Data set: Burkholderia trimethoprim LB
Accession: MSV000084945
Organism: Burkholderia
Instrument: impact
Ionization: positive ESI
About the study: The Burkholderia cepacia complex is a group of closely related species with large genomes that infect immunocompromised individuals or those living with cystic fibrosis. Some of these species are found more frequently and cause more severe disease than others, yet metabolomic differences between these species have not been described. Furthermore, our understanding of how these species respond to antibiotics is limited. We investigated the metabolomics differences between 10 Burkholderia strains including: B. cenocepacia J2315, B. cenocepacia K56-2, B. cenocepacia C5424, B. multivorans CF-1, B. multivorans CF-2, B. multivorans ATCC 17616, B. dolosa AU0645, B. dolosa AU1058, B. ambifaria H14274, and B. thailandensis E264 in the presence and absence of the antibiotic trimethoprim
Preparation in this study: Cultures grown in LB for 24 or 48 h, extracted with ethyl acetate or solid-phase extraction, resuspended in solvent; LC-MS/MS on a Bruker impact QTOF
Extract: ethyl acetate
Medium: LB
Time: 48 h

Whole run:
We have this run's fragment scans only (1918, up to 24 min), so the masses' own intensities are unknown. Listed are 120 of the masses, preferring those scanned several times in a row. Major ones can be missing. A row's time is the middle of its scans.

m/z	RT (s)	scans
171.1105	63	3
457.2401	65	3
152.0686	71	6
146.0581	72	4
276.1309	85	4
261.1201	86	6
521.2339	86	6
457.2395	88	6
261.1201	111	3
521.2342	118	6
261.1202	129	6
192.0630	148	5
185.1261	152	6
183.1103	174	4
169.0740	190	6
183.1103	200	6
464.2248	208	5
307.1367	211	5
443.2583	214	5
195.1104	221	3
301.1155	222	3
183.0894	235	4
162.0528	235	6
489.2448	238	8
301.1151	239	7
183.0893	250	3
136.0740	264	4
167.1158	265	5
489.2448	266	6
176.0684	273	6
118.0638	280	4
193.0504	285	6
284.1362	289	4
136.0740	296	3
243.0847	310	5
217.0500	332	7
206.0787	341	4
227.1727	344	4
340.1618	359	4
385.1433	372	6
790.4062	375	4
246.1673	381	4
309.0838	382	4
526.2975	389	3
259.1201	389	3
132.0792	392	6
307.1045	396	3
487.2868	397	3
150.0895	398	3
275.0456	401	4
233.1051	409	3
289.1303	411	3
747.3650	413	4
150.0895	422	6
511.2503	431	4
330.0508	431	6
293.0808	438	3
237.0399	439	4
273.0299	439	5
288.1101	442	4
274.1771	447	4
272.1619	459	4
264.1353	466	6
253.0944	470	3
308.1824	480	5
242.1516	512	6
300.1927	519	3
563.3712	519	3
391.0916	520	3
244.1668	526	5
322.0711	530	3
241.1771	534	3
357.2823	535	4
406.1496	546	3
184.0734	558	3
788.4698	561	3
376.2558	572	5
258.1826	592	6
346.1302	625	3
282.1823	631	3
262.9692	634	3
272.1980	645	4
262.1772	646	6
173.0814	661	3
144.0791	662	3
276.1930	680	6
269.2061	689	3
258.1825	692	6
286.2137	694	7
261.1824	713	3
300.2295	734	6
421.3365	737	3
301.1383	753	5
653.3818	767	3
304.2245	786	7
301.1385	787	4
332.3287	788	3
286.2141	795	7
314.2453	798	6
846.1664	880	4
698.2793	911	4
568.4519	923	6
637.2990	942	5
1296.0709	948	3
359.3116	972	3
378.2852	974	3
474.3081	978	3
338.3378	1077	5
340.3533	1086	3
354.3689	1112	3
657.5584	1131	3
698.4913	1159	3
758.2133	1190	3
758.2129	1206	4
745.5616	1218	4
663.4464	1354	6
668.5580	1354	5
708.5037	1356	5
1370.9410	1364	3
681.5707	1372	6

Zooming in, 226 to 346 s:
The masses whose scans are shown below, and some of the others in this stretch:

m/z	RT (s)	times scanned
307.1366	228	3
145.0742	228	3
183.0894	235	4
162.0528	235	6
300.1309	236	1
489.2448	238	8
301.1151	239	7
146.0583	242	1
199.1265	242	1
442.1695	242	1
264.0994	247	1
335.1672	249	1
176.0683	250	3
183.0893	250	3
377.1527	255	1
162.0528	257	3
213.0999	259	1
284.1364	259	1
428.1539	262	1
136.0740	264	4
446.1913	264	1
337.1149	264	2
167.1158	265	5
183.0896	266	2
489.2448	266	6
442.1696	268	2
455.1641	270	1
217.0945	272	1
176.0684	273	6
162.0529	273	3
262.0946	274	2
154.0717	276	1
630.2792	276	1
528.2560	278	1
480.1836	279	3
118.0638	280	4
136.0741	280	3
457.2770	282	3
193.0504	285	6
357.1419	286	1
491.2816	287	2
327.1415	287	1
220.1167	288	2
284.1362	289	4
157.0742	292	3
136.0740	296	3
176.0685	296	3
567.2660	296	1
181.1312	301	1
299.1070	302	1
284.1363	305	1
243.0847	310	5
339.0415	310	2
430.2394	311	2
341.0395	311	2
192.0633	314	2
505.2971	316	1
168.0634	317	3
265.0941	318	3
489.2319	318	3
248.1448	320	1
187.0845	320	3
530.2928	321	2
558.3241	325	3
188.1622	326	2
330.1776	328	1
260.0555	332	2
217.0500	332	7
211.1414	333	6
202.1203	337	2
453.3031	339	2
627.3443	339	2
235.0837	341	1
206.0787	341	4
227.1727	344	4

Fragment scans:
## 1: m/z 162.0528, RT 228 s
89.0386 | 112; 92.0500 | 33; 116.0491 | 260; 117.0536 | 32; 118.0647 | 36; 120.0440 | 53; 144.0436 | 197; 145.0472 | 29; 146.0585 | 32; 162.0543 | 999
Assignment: C9H8NO2+; most likely C9H7NO2 as [M+H]+. No structure assigned. Estimated probability 0.99. Likely class: Quinolines and derivatives.
Assigned peaks:
- 89.0386: C7H5+ (loss of C2H3NO2)
- 92.0500: C6H6N+ (loss of C3H2O2)
- 116.0491: C8H6N+ (loss of CH2O2)
- 118.0647: C8H8N+ (loss of CO2)
- 120.0440: C7H6NO+ (loss of C2H2O)
- 144.0436: C9H6NO+ (loss of H2O)
- 162.0543: C9H8NO2+ precursor

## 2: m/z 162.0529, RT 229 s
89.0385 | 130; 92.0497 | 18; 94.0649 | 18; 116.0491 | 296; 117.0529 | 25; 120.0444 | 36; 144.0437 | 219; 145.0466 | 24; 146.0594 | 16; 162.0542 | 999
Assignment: Level 3: related to the [M+H]+ ion of Methyl indole-3-carboxylate, COC(=O)c1c[nH]c2ccccc12, with -CH2 (-14.0157 Da). Formula C9H7NO2, [M+H]+. Probably one CH2 fewer (demethylated form or lower homolog); the site is not known. The scaffold is a hypothesis.
Assigned peaks:
- 89.0385: C7H5+ (loss of C2H3NO2)
- 116.0491: C8H6N+ (loss of CH2O2)
- 144.0437: C9H6NO+ (loss of H2O)
- 162.0542: C9H8NO2+ precursor

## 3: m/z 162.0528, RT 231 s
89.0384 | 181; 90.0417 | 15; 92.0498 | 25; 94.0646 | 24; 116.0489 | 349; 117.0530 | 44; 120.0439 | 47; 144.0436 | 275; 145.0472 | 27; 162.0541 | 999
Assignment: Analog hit: Methyl indole-3-carboxylate | COC(=O)c1c[nH]c2ccccc12 | [M+H]+ | delta -14.0157 | -CH2. That gives C9H7NO2 ([M+H]+). Suggests one CH2 fewer (demethylated form or lower homolog). The formula is firmer than the structure.
Assigned peaks:
- 89.0384: C7H5+ (loss of C2H3NO2)
- 116.0489: C8H6N+ (loss of CH2O2)
- 144.0436: C9H6NO+ (loss of H2O)
- 162.0541: C9H8NO2+ precursor

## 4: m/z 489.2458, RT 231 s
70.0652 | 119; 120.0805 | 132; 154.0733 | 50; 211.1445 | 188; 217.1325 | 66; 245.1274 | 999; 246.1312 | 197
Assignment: Composition C28H33N4O4+; not identified further. Estimated probability 1.00. Likely class: Carboxylic acids and derivatives.
Assigned peaks:
- 70.0652: C4H8N+
- 120.0805: C8H10N+
- 211.1445: C11H19N2O2+
- 217.1325: C13H17N2O+
- 245.1274: C14H17N2O2+

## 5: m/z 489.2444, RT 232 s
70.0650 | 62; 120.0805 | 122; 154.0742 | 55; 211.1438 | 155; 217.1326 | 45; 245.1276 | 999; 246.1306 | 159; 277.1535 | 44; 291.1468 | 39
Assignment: Composition C28H33N4O4+; not identified further. Estimated probability 1.00. Likely class: Carboxylic acids and derivatives.
Assigned peaks:
- 70.0650: C4H8N+
- 120.0805: C8H10N+
- 211.1438: C11H19N2O2+
- 217.1326: C13H17N2O+
- 245.1276: C14H17N2O2+
- 277.1535: C15H21N2O3+

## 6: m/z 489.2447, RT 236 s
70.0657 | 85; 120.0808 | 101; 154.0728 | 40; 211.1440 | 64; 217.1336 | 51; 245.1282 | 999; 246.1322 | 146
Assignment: Composition C28H33N4O4+; not identified further. Estimated probability 1.00.
Assigned peaks:
- 70.0657: C4H8N+
- 120.0808: C8H10N+
- 211.1440: C11H19N2O2+
- 217.1336: C13H17N2O+
- 245.1282: C14H17N2O2+

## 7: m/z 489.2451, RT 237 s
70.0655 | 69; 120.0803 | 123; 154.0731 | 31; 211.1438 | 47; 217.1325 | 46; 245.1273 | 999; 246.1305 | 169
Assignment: Composition C28H33N4O4+; not identified further. Estimated probability 1.00. Likely class: Carboxylic acids and derivatives.
Assigned peaks:
- 70.0655: C4H8N+
- 120.0803: C8H10N+
- 211.1438: C11H19N2O2+
- 217.1325: C13H17N2O+
- 245.1273: C14H17N2O2+

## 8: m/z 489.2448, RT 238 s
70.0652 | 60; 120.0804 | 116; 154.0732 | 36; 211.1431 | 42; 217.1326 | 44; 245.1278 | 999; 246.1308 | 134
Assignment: Composition C28H33N4O4+; not identified further. Estimated probability 1.00. Likely class: Carboxylic acids and derivatives.
Assigned peaks:
- 70.0652: C4H8N+
- 120.0804: C8H10N+
- 211.1431: C11H19N2O2+
- 217.1326: C13H17N2O+
- 245.1278: C14H17N2O2+

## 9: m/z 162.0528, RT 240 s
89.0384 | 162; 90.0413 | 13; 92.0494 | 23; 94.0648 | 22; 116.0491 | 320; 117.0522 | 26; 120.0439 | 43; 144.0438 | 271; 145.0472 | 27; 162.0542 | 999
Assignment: C9H8NO2+; most likely C9H7NO2 as [M+H]+. No structure assigned. Estimated probability 1.00.
Assigned peaks:
- 89.0384: C7H5+ (loss of C2H3NO2)
- 92.0494: C6H6N+ (loss of C3H2O2)
- 116.0491: C8H6N+ (loss of CH2O2)
- 120.0439: C7H6NO+ (loss of C2H2O)
- 144.0438: C9H6NO+ (loss of H2O)
- 162.0542: C9H8NO2+ precursor

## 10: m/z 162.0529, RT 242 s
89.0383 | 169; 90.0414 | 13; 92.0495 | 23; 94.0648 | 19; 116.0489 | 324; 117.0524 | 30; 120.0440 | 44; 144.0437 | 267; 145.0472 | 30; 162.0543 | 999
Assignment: C9H8NO2+; most likely C9H7NO2 as [M+H]+. No structure assigned. Estimated probability 1.00. Likely class: Quinolines and derivatives.
Assigned peaks:
- 89.0383: C7H5+ (loss of C2H3NO2)
- 92.0495: C6H6N+ (loss of C3H2O2)
- 116.0489: C8H6N+ (loss of CH2O2)
- 120.0440: C7H6NO+ (loss of C2H2O)
- 144.0437: C9H6NO+ (loss of H2O)
- 162.0543: C9H8NO2+ precursor

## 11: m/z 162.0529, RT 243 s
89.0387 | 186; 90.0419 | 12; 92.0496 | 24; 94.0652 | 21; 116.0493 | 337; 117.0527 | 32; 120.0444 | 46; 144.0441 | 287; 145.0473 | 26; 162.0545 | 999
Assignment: Level 3: related to the [M+H]+ ion of Methyl indole-3-carboxylate, COC(=O)c1c[nH]c2ccccc12, with -CH2 (-14.0157 Da). That gives C9H7NO2 ([M+H]+). Likely change: one CH2 fewer (demethylated form or lower homolog). The formula is firmer than the structure.
Assigned peaks:
- 89.0387: C7H5+ (loss of C2H3NO2)
- 116.0493: C8H6N+ (loss of CH2O2)
- 144.0441: C9H6NO+ (loss of H2O)
- 162.0545: C9H8NO2+ precursor

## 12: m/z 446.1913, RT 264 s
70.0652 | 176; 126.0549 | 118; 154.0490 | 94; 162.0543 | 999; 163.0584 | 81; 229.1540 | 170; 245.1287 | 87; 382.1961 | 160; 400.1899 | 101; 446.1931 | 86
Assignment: Neutral losses: CH2O2 to 400.1899. Small ions: 126.0549 C6H8NO2+, 70.0652 C4H8N+. Formula candidates: C19H32N3O7S+ 0.43.

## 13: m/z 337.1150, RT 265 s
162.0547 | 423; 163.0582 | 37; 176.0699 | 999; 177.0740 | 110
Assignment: Best ion formula, uncertain: C19H17N2O4+. Estimated probability 0.80.
Assigned peaks:
- 162.0547: C9H8NO2+ (loss of C10H9NO2)
- 176.0699: C10H10NO2+ (loss of C9H7NO2)

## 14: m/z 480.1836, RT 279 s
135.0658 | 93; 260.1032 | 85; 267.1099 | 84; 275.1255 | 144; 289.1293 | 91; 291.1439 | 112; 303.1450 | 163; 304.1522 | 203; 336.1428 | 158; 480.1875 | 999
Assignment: Not annotated.

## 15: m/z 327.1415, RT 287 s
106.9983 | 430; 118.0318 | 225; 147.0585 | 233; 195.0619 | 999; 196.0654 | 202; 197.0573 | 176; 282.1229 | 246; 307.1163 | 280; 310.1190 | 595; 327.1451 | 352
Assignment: Composition C17H19N4O3+; not identified further. A better scan would help confirm this. Some main peaks are unassigned, so the spectrum may be mixed.

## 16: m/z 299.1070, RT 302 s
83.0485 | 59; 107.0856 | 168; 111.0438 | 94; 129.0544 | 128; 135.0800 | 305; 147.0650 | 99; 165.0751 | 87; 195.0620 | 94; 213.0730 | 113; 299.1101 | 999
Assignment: C12H20NaO7+; most likely C12H20O7 as [M+Na]+. No structure assigned. Estimated probability 0.80.
Candidates for C12H20O7 [M+Na]+, with the chance of each:
- 3R-[3R-(3R-Hydroxybutyryloxy)-butyryloxy)buteric acid, CC(O)CC(=O)OC(C)CC(=O)OC(C)CC(=O)O (0.49)
- something else (0.51)
Assigned peaks:
- 83.0485: C5H7O+
- 107.0856: C8H11+ (loss of C4H9NaO7)
- 111.0438: C6H7O2+ (loss of C6H13NaO5)
- 129.0544: C6H9O3+ (loss of C6H11NaO4)
- 135.0800: C9H11O+
- 147.0650: C6H11O4+ (loss of C6H9NaO3)
- 165.0751: C6H13O5+ (loss of C6H7NaO2)
- 195.0620: C8H12NaO4+ (loss of C4H8O3)
- 213.0730: C8H14NaO5+ (loss of C4H6O2)
- 299.1101: C12H20NaO7+ precursor

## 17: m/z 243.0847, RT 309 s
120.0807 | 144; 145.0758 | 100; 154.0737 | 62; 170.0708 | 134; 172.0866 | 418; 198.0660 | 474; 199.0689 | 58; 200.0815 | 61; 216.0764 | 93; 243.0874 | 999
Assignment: Best structure, with high confidence: lumichrome, Cc1cc2nc3[nH]c(=O)[nH]c(=O)c3nc2cc1C (C12H10N4O2, [M+H]+). Estimated probability 0.91. Likely class: Pteridines and derivatives.
Candidates for C12H10N4O2 [M+H]+, with the chance of each:
- lumichrome, Cc1cc2nc3[nH]c(=O)[nH]c(=O)c3nc2cc1C (0.91)
- something else (0.09)
Assigned peaks:
- 145.0758: C9H9N2+ (loss of C3H2N2O2)
- 170.0708: C10H8N3+ (loss of C2H3NO2)
- 172.0866: C10H10N3+ (loss of C2HNO2)
- 198.0660: C11H8N3O+ (loss of CH3NO)
- 200.0815: C11H10N3O+ (loss of HNCO)
- 216.0764: C11H10N3O2+ (loss of HCN)
- 243.0874: C12H11N4O2+ precursor

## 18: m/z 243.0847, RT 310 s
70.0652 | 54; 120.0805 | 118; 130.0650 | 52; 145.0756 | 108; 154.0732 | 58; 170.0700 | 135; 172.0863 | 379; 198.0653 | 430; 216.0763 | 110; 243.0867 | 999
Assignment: Best structure, with high confidence: lumichrome, Cc1cc2nc3[nH]c(=O)[nH]c(=O)c3nc2cc1C (C12H10N4O2, [M+H]+). Estimated probability 0.91. Likely class: Pteridines and derivatives.
Candidates for C12H10N4O2 [M+H]+, with the chance of each:
- lumichrome, Cc1cc2nc3[nH]c(=O)[nH]c(=O)c3nc2cc1C (0.91)
- something else (0.09)
Assigned peaks:
- 130.0650: C9H8N+ (loss of C3H3N3O2)
- 145.0756: C9H9N2+ (loss of C3H2N2O2)
- 172.0863: C10H10N3+ (loss of C2HNO2)
- 198.0653: C11H8N3O+ (loss of CH3NO)
- 216.0763: C11H10N3O2+ (loss of HCN)
- 243.0867: C12H11N4O2+ precursor

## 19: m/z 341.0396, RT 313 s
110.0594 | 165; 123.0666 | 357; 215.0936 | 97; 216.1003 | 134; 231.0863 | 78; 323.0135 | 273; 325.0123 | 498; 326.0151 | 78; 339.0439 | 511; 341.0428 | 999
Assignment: Small ions: 123.0666 C5H7N4+, 110.0594 C6H8NO+.

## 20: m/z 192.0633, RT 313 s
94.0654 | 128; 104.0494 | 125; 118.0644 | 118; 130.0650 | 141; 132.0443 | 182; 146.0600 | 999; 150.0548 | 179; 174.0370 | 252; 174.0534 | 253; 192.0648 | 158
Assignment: C10H10NO3+; most likely C10H9NO3 as [M+H]+. No structure assigned. Estimated probability 0.84.
Assigned peaks:
- 94.0654: C6H8N+ (loss of C4H2O3)
- 104.0494: C7H6N+ (loss of C3H4O3)
- 118.0644: C8H8N+ (loss of C2H2O3)
- 130.0650: C9H8N+ (loss of CH2O3)
- 132.0443: C8H6NO+ (loss of C2H4O2)
- 146.0600: C9H8NO+ (loss of CH2O2)
- 150.0548: C8H8NO2+ (loss of C2H2O)
- 192.0648: C10H10NO3+ precursor

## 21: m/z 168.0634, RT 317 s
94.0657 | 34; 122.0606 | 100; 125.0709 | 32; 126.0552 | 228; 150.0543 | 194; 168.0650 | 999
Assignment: C8H10NO3+; most likely C8H9NO3 as [M+H]+. No structure assigned. Estimated probability 0.99.
Assigned peaks:
- 94.0657: C6H8N+ (loss of C2H2O3)
- 122.0606: C7H8NO+ (loss of CH2O2)
- 126.0552: C6H8NO2+ (loss of C2H2O)
- 150.0543: C8H8NO2+ (loss of H2O)
- 168.0650: C8H10NO3+ precursor

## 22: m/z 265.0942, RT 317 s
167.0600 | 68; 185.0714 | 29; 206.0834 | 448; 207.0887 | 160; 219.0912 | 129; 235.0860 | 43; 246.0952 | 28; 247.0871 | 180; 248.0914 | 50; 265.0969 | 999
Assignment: [M+H]+ of C16H12N2O2, probably Perlolyrine, OCc1ccc(-c2nccc3c2[nH]c2ccccc23)o1. Estimated probability 0.74.
Candidates for C16H12N2O2 [M+H]+, with the chance of each:
- Perlolyrine, OCc1ccc(-c2nccc3c2[nH]c2ccccc23)o1 (0.74)
- something else (0.26)
Assigned peaks:
- 167.0600: C11H7N2+ (loss of C5H6O2)
- 185.0714: C11H9N2O+ (loss of C5H4O)
- 206.0834: C14H10N2+•
- 219.0912: C15H11N2+ (loss of CH2O2)
- 235.0860: C15H11N2O+ (loss of CH2O)
- 247.0871: C16H11N2O+ (loss of H2O)
- 265.0969: C16H13N2O2+ precursor

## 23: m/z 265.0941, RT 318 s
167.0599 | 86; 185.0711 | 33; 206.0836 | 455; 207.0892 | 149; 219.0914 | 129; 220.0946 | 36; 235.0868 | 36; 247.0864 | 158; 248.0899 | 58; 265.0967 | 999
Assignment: [M+H]+ of C16H12N2O2, probably Perlolyrine, OCc1ccc(-c2nccc3c2[nH]c2ccccc23)o1. Estimated probability 0.74.
Candidates for C16H12N2O2 [M+H]+, with the chance of each:
- Perlolyrine, OCc1ccc(-c2nccc3c2[nH]c2ccccc23)o1 (0.74)
- something else (0.26)
Assigned peaks:
- 167.0599: C11H7N2+ (loss of C5H6O2)
- 185.0711: C11H9N2O+ (loss of C5H4O)
- 206.0836: C14H10N2+•
- 219.0914: C15H11N2+ (loss of CH2O2)
- 235.0868: C15H11N2O+ (loss of CH2O)
- 247.0864: C16H11N2O+ (loss of H2O)
- 265.0967: C16H13N2O2+ precursor

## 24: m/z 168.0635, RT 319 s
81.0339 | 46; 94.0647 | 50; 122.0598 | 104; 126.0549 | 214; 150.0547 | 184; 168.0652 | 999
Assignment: C8H10NO3+; most likely C8H9NO3 as [M+H]+. No structure assigned. Estimated probability 0.99.
Candidates for C8H9NO3 [M+H]+, with the chance of each:
- 2-acetyl-3-hydroxy-1-methylpyridin-4-one, CC(=O)c1c(O)c(=O)ccn1C (0.06)
- Pyridoxal, Cc1ncc(CO)c(C=O)c1O (0.05)
- something else (0.89)
Assigned peaks:
- 81.0339: C5H5O+ (loss of C3H5NO2)
- 94.0647: C6H8N+ (loss of C2H2O3)
- 122.0598: C7H8NO+ (loss of CH2O2)
- 126.0549: C6H8NO2+ (loss of C2H2O)
- 150.0547: C8H8NO2+ (loss of H2O)
- 168.0652: C8H10NO3+ precursor

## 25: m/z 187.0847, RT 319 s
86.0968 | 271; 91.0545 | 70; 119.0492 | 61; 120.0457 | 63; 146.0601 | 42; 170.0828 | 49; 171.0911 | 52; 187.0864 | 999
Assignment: Composition C11H11N2O+; not identified further. A better scan would help confirm this.

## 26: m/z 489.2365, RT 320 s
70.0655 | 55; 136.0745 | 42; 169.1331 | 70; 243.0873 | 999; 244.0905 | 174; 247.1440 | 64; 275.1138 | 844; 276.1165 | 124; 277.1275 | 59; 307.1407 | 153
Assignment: Small ions: 169.1331 C9H17N2O+, 70.0655 C4H8N+.

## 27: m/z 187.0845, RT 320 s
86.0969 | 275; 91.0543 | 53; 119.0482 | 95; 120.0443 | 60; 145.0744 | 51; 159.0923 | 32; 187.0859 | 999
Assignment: Composition C11H11N2O+; not identified further. A better scan would help confirm this.

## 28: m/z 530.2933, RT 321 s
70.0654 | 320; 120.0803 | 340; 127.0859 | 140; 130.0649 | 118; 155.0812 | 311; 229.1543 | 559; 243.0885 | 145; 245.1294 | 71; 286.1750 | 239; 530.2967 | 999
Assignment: Composition C27H40N5O6+; not identified further. Estimated probability 1.00. Likely class: Polypeptides.
Assigned peaks:
- 70.0654: C4H8N+
- 120.0803: C8H10N+
- 127.0859: C6H11N2O+
- 130.0649: C9H8N+
- 155.0812: C7H11N2O2+
- 229.1543: C11H21N2O3+
- 243.0885: C14H13NO3+•
- 286.1750: C13H24N3O4+
- 530.2967: C27H40N5O6+ precursor

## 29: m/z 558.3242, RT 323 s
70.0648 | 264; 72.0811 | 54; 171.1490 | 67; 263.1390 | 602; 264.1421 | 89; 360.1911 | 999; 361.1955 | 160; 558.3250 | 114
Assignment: Likely CC(C)C(N)C(=O)NC(C(=O)N1CCCC1C(=O)N1CCCC1C(=O)NC(Cc1ccccc1)C(=O)O)C(C)C or a close isomer (C29H43N5O6, [M+H]+). Estimated probability 0.79. Likely class: Polypeptides.
Assigned peaks:
- 70.0648: C4H8N+
- 72.0811: C4H10N+
- 171.1490: C9H19N2O+
- 263.1390: C14H19N2O3+
- 360.1911: C19H26N3O4+ (loss of C10H18N2O2)
- 558.3250: C29H44N5O6+ precursor

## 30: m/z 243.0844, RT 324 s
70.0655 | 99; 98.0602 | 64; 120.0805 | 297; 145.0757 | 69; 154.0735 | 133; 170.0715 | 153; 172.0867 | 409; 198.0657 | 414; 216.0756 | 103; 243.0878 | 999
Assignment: [M+H]+ of C12H10N4O2, probably lumichrome, Cc1cc2nc3[nH]c(=O)[nH]c(=O)c3nc2cc1C. Estimated probability 0.86. Likely class: Pteridines and derivatives.
Candidates for C12H10N4O2 [M+H]+, with the chance of each:
- lumichrome, Cc1cc2nc3[nH]c(=O)[nH]c(=O)c3nc2cc1C (0.86)
- something else (0.14)
Assigned peaks:
- 145.0757: C9H9N2+ (loss of C3H2N2O2)
- 170.0715: C10H8N3+ (loss of C2H3NO2)
- 172.0867: C10H10N3+ (loss of C2HNO2)
- 198.0657: C11H8N3O+ (loss of CH3NO)
- 216.0756: C11H10N3O2+ (loss of HCN)
- 243.0878: C12H11N4O2+ precursor

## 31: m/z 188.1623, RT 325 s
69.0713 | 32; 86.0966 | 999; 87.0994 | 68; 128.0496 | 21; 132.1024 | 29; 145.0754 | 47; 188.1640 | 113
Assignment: C10H22NO2+; most likely C10H21NO2 as [M+H]+. No structure assigned. Estimated probability 0.98.
Assigned peaks:
- 86.0966: C5H12N+ (loss of C5H10O2)
- 188.1640: C10H22NO2+ precursor

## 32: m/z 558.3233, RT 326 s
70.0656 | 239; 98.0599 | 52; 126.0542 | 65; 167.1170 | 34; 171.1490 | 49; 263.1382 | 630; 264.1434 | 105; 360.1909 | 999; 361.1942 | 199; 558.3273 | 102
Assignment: Likely CC(C)C(N)C(=O)NC(C(=O)N1CCCC1C(=O)N1CCCC1C(=O)NC(Cc1ccccc1)C(=O)O)C(C)C or a close isomer (C29H43N5O6, [M+H]+). Estimated probability 0.79. Likely class: Polypeptides.
Assigned peaks:
- 70.0656: C4H8N+
- 98.0599: C5H8NO+
- 126.0542: C6H8NO2+
- 171.1490: C9H19N2O+
- 263.1382: C14H19N2O3+
- 360.1909: C19H26N3O4+ (loss of C10H18N2O2)
- 558.3273: C29H44N5O6+ precursor

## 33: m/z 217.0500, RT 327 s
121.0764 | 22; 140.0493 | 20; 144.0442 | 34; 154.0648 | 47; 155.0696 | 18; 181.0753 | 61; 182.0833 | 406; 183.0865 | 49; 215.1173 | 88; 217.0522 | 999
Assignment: C12H10ClN2+; most likely C12H9ClN2 as [M+H]+. No structure assigned. Estimated probability 0.91.
Candidates for C12H9ClN2 [M+H]+, with the chance of each:
- 6-chloro-1-methyl-9H-pyrido[3,4-b]indole, Cc1nccc2c1[nH]c1ccc(Cl)cc12 (0.16)
- ClCc1nccc2c1[nH]c1ccccc12 (in silico) (0.11)
- 7-chloro-1-methyl-9H-pyrido[3,4-b]indole, Cc1nccc2c1[nH]c1cc(Cl)ccc12 (0.08)
- 3-chloro-1-methyl-9H-pyrido[3,4-b]indole, Cc1nc(Cl)cc2c1[nH]c1ccccc12 (0.03)
- something else (0.62)
Assigned peaks:
- 140.0493: C10H6N+ (loss of C2H4ClN)
- 154.0648: C11H8N+ (loss of CH2ClN)
- 181.0753: C12H9N2+ (loss of HCl)
- 182.0833: C12H10N2+•
- 217.0522: C12H10ClN2+ precursor

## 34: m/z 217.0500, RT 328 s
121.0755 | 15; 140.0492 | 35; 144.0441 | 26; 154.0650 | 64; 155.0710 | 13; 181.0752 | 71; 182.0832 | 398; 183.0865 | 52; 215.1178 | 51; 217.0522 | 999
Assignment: C12H10ClN2+; most likely C12H9ClN2 as [M+H]+. No structure assigned. Estimated probability 0.91.
Candidates for C12H9ClN2 [M+H]+, with the chance of each:
- 6-chloro-1-methyl-9H-pyrido[3,4-b]indole, Cc1nccc2c1[nH]c1ccc(Cl)cc12 (0.16)
- ClCc1nccc2c1[nH]c1ccccc12 (in silico) (0.11)
- 7-chloro-1-methyl-9H-pyrido[3,4-b]indole, Cc1nccc2c1[nH]c1cc(Cl)ccc12 (0.08)
- 3-chloro-1-methyl-9H-pyrido[3,4-b]indole, Cc1nc(Cl)cc2c1[nH]c1ccccc12 (0.03)
- something else (0.62)
Assigned peaks:
- 140.0492: C10H6N+ (loss of C2H4ClN)
- 154.0650: C11H8N+ (loss of CH2ClN)
- 181.0752: C12H9N2+ (loss of HCl)
- 182.0832: C12H10N2+•
- 217.0522: C12H10ClN2+ precursor

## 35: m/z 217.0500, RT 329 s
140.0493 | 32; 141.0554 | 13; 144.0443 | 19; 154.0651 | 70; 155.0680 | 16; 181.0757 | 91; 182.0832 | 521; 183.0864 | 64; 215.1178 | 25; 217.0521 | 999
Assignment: C12H10ClN2+; most likely C12H9ClN2 as [M+H]+. No structure assigned. Estimated probability 0.92.
Candidates for C12H9ClN2 [M+H]+, with the chance of each:
- 6-chloro-1-methyl-9H-pyrido[3,4-b]indole, Cc1nccc2c1[nH]c1ccc(Cl)cc12 (0.16)
- ClCc1nccc2c1[nH]c1ccccc12 (in silico) (0.11)
- 7-chloro-1-methyl-9H-pyrido[3,4-b]indole, Cc1nccc2c1[nH]c1cc(Cl)ccc12 (0.08)
- 3-chloro-1-methyl-9H-pyrido[3,4-b]indole, Cc1nc(Cl)cc2c1[nH]c1ccccc12 (0.03)
- something else (0.62)
Assigned peaks:
- 140.0493: C10H6N+ (loss of C2H4ClN)
- 154.0651: C11H8N+ (loss of CH2ClN)
- 181.0757: C12H9N2+ (loss of HCl)
- 182.0832: C12H10N2+•
- 217.0521: C12H10ClN2+ precursor

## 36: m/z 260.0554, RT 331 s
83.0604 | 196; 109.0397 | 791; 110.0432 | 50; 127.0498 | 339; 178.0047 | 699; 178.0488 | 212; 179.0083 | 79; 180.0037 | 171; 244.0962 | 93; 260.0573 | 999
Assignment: C13H11ClN3O+; most likely C13H10ClN3O as [M+H]+. No structure assigned. Estimated probability 0.98.
Assigned peaks:
- 83.0604: C4H7N2+ (loss of C9H4ClNO)
- 109.0397: C5H5N2O+ (loss of C8H6ClN)
- 178.0047: C9H5ClNO+ (loss of C4H6N2)
- 260.0573: C13H11ClN3O+ precursor

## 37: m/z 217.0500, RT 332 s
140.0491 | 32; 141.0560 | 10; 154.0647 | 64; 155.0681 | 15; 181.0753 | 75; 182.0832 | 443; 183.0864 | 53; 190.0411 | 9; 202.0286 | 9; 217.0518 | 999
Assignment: C12H10ClN2+; most likely C12H9ClN2 as [M+H]+. No structure assigned. Estimated probability 0.93.
Candidates for C12H9ClN2 [M+H]+, with the chance of each:
- 6-chloro-1-methyl-9H-pyrido[3,4-b]indole, Cc1nccc2c1[nH]c1ccc(Cl)cc12 (0.16)
- ClCc1nccc2c1[nH]c1ccccc12 (in silico) (0.11)
- 7-chloro-1-methyl-9H-pyrido[3,4-b]indole, Cc1nccc2c1[nH]c1cc(Cl)ccc12 (0.08)
- 3-chloro-1-methyl-9H-pyrido[3,4-b]indole, Cc1nc(Cl)cc2c1[nH]c1ccccc12 (0.03)
- something else (0.62)
Assigned peaks:
- 140.0491: C10H6N+ (loss of C2H4ClN)
- 154.0647: C11H8N+ (loss of CH2ClN)
- 181.0753: C12H9N2+ (loss of HCl)
- 182.0832: C12H10N2+•
- 217.0518: C12H10ClN2+ precursor

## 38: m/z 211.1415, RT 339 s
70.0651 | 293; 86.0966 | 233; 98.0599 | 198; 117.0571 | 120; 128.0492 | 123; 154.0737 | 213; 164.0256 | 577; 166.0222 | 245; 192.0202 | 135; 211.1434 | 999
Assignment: Composition C11H19N2O2+; not identified further. Estimated probability 0.99. Likely class: Carboxylic acids and derivatives.
Assigned peaks:
- 70.0651: C4H8N+ (loss of C7H11NO2)
- 86.0966: C5H12N+ (loss of C6H7NO2)
- 98.0599: C5H8NO+ (loss of C6H11NO)
- 117.0571: C8H7N+•
- 154.0737: C7H10N2O2+•
- 211.1434: C11H19N2O2+ precursor

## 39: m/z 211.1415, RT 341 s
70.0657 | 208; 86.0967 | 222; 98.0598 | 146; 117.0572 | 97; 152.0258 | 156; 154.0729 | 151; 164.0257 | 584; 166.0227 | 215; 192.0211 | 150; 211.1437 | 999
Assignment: Composition C11H19N2O2+; not identified further.

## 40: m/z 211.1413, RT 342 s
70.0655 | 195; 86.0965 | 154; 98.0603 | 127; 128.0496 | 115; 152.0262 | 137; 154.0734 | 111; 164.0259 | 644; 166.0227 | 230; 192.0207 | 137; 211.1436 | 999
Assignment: Composition C11H19N2O2+; not identified further.

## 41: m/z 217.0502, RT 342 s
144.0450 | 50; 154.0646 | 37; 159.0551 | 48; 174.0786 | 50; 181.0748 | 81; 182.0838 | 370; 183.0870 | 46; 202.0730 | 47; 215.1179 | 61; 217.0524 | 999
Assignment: Best ion formula, uncertain: C12H10ClN2+. The call may need more than this one scan. Estimated probability 0.82.
Candidates for C12H9ClN2 [M+H]+, with the chance of each:
- 6-chloro-1-methyl-9H-pyrido[3,4-b]indole, Cc1nccc2c1[nH]c1ccc(Cl)cc12 (0.11)
- ClCc1nccc2c1[nH]c1ccccc12 (in silico) (0.08)
- 7-chloro-1-methyl-9H-pyrido[3,4-b]indole, Cc1nccc2c1[nH]c1cc(Cl)ccc12 (0.06)
- something else (0.75)
Assigned peaks:
- 154.0646: C11H8N+ (loss of CH2ClN)
- 181.0748: C12H9N2+ (loss of HCl)
- 182.0838: C12H10N2+•
- 217.0524: C12H10ClN2+ precursor

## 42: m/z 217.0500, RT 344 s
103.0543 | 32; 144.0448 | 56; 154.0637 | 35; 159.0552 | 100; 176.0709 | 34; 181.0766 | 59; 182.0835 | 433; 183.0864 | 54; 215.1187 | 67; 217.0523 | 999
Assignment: C12H10ClN2+; most likely C12H9ClN2 as [M+H]+. No structure assigned. Estimated probability 0.89.
Candidates for C12H9ClN2 [M+H]+, with the chance of each:
- 6-chloro-1-methyl-9H-pyrido[3,4-b]indole, Cc1nccc2c1[nH]c1ccc(Cl)cc12 (0.16)
- ClCc1nccc2c1[nH]c1ccccc12 (in silico) (0.11)
- 7-chloro-1-methyl-9H-pyrido[3,4-b]indole, Cc1nccc2c1[nH]c1cc(Cl)ccc12 (0.08)
- 3-chloro-1-methyl-9H-pyrido[3,4-b]indole, Cc1nc(Cl)cc2c1[nH]c1ccccc12 (0.03)
- something else (0.62)
Assigned peaks:
- 103.0543: C8H7+ (loss of C4H3ClN2)
- 181.0766: C12H9N2+ (loss of HCl)
- 182.0835: C12H10N2+•
- 217.0523: C12H10ClN2+ precursor

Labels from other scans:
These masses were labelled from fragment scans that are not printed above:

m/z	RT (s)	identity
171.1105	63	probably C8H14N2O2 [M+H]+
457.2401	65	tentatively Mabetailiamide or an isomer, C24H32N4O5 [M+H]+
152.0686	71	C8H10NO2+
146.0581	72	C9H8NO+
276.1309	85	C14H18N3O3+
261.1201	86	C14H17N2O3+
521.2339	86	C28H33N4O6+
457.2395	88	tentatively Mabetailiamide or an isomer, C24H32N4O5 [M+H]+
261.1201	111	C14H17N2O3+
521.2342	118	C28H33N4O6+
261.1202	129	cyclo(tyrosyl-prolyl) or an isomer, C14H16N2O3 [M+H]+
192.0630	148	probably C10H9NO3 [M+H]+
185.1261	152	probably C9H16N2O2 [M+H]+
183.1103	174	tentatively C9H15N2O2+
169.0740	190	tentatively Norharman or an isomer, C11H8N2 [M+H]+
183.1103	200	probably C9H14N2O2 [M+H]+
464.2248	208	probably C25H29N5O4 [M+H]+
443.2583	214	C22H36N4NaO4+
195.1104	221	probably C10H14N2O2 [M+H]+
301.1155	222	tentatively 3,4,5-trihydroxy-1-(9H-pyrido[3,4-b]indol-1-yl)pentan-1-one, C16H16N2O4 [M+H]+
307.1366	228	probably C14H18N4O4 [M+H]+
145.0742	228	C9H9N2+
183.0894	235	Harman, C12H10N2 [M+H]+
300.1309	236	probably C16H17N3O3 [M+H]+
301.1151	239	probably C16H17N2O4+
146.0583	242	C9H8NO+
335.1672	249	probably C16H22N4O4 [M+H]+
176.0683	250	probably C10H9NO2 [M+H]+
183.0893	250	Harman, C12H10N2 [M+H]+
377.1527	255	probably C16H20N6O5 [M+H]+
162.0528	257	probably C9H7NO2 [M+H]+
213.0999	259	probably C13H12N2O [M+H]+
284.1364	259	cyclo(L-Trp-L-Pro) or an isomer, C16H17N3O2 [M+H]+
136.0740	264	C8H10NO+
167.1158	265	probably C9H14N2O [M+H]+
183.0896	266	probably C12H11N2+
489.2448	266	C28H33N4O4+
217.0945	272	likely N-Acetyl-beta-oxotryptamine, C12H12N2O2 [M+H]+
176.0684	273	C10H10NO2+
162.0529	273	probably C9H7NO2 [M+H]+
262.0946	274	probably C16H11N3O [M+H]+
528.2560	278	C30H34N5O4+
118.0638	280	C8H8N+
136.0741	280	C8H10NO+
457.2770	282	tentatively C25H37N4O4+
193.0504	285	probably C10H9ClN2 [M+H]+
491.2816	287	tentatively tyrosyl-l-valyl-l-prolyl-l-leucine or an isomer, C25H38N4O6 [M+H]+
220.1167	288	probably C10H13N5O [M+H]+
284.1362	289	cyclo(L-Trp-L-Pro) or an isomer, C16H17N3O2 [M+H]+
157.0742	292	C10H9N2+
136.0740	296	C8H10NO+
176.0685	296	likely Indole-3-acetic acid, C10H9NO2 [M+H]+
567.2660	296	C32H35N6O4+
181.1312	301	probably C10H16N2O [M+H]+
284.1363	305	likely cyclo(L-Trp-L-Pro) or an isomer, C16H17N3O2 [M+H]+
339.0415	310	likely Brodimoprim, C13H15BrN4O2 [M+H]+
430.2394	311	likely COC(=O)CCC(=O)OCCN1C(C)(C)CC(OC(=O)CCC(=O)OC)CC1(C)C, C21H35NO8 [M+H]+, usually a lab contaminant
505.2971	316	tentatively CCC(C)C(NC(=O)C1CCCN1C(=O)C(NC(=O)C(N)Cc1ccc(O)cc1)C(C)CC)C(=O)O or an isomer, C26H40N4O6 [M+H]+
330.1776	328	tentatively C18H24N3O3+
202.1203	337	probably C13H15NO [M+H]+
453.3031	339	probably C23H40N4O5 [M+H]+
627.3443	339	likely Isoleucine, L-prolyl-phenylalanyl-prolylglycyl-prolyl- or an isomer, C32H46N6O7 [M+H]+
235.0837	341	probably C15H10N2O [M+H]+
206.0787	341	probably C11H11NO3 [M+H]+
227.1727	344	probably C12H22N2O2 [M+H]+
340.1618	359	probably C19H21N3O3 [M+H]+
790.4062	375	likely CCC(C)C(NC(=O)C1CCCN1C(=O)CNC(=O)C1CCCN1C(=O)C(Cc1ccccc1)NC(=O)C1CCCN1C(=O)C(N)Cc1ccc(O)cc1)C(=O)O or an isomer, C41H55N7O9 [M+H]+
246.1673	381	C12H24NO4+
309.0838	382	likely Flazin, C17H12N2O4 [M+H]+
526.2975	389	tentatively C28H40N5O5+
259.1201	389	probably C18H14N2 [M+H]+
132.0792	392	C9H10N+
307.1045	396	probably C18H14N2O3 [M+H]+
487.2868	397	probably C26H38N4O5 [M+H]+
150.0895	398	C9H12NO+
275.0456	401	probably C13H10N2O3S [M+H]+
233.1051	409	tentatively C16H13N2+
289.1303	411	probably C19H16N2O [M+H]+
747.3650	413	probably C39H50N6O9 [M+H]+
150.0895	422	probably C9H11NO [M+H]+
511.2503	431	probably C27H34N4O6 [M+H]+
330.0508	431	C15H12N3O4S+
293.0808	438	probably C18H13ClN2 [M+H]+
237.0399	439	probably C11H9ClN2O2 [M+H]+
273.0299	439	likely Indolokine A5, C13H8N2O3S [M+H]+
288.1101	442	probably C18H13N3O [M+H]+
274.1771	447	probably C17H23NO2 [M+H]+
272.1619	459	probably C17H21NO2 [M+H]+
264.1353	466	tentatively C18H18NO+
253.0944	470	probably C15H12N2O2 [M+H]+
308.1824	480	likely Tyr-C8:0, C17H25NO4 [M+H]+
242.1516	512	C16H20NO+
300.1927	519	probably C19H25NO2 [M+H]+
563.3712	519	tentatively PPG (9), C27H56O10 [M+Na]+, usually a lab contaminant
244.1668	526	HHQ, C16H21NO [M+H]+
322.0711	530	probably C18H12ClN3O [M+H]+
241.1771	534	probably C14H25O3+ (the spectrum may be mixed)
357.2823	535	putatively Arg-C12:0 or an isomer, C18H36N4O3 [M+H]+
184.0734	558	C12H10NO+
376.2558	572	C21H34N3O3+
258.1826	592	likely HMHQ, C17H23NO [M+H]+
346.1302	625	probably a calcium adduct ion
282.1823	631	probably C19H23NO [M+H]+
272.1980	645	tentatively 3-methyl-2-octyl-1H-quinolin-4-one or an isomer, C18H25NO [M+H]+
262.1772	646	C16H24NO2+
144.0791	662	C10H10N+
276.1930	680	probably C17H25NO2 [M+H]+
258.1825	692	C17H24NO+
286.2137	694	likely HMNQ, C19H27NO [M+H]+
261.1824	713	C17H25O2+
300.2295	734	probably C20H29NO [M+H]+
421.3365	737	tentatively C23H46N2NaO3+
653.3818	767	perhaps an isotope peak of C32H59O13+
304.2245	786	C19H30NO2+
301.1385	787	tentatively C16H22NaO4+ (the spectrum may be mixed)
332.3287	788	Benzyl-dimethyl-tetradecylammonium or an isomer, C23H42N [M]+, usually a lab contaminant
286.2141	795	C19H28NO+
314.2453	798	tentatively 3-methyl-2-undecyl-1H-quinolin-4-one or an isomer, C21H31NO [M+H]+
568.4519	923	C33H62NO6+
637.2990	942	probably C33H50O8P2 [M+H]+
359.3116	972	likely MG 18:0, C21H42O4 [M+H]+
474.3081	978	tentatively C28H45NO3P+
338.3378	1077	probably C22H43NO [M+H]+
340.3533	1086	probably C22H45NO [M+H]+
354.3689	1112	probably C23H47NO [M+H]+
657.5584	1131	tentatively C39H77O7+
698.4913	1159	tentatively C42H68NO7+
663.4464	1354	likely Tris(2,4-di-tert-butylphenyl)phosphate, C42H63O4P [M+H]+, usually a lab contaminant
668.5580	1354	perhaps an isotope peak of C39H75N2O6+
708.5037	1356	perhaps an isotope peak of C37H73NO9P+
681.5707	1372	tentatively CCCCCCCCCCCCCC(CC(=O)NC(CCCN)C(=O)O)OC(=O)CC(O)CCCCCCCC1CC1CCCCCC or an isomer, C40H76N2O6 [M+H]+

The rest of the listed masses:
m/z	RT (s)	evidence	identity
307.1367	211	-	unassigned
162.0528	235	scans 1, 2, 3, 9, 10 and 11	probably C9H7NO2 [M+H]+
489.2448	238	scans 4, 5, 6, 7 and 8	C28H33N4O4+
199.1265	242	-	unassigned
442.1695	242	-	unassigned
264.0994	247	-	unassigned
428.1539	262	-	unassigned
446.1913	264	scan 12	unassigned
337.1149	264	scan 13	tentatively C19H17N2O4+
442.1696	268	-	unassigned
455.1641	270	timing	probably [2M+Na]+ of the molecule that gives 217.0945 (likely N-Acetyl-beta-oxotryptamine)
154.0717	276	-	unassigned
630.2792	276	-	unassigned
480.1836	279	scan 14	unassigned
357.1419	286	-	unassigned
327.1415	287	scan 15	probably C17H19N4O3+ (the spectrum may be mixed)
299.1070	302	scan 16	probably C12H20O7 [M+Na]+
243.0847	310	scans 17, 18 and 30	lumichrome, C12H10N4O2 [M+H]+
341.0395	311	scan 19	unassigned
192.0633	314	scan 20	probably C10H9NO3 [M+H]+
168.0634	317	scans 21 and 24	probably C8H9NO3 [M+H]+
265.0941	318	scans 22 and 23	likely Perlolyrine, C16H12N2O2 [M+H]+
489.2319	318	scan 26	unassigned
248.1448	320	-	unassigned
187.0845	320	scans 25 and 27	probably C11H11N2O+
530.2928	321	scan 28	C27H40N5O6+
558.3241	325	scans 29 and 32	likely CC(C)C(N)C(=O)NC(C(=O)N1CCCC1C(=O)N1CCCC1C(=O)NC(Cc1ccccc1)C(=O)O)C(C)C or an isomer, C29H43N5O6 [M+H]+
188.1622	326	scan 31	probably C10H21NO2 [M+H]+
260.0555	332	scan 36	probably C13H10ClN3O [M+H]+
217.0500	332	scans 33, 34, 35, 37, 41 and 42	probably C12H9ClN2 [M+H]+
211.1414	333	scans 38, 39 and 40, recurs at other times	C11H19N2O2+ (perhaps background, or a peak's tail)
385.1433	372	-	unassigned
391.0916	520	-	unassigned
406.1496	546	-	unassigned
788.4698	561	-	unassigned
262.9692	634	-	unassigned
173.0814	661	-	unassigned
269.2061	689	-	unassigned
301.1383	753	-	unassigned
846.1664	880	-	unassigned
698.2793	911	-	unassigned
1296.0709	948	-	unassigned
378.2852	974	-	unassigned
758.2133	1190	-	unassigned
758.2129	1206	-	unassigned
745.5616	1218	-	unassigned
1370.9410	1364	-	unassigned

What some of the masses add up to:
- At 272 s, 2 masses probably come from one molecule, likely N-Acetyl-beta-oxotryptamine (C12H12N2O2): 217.0945 [M+H]+ and 455.1641 [2M+Na]+.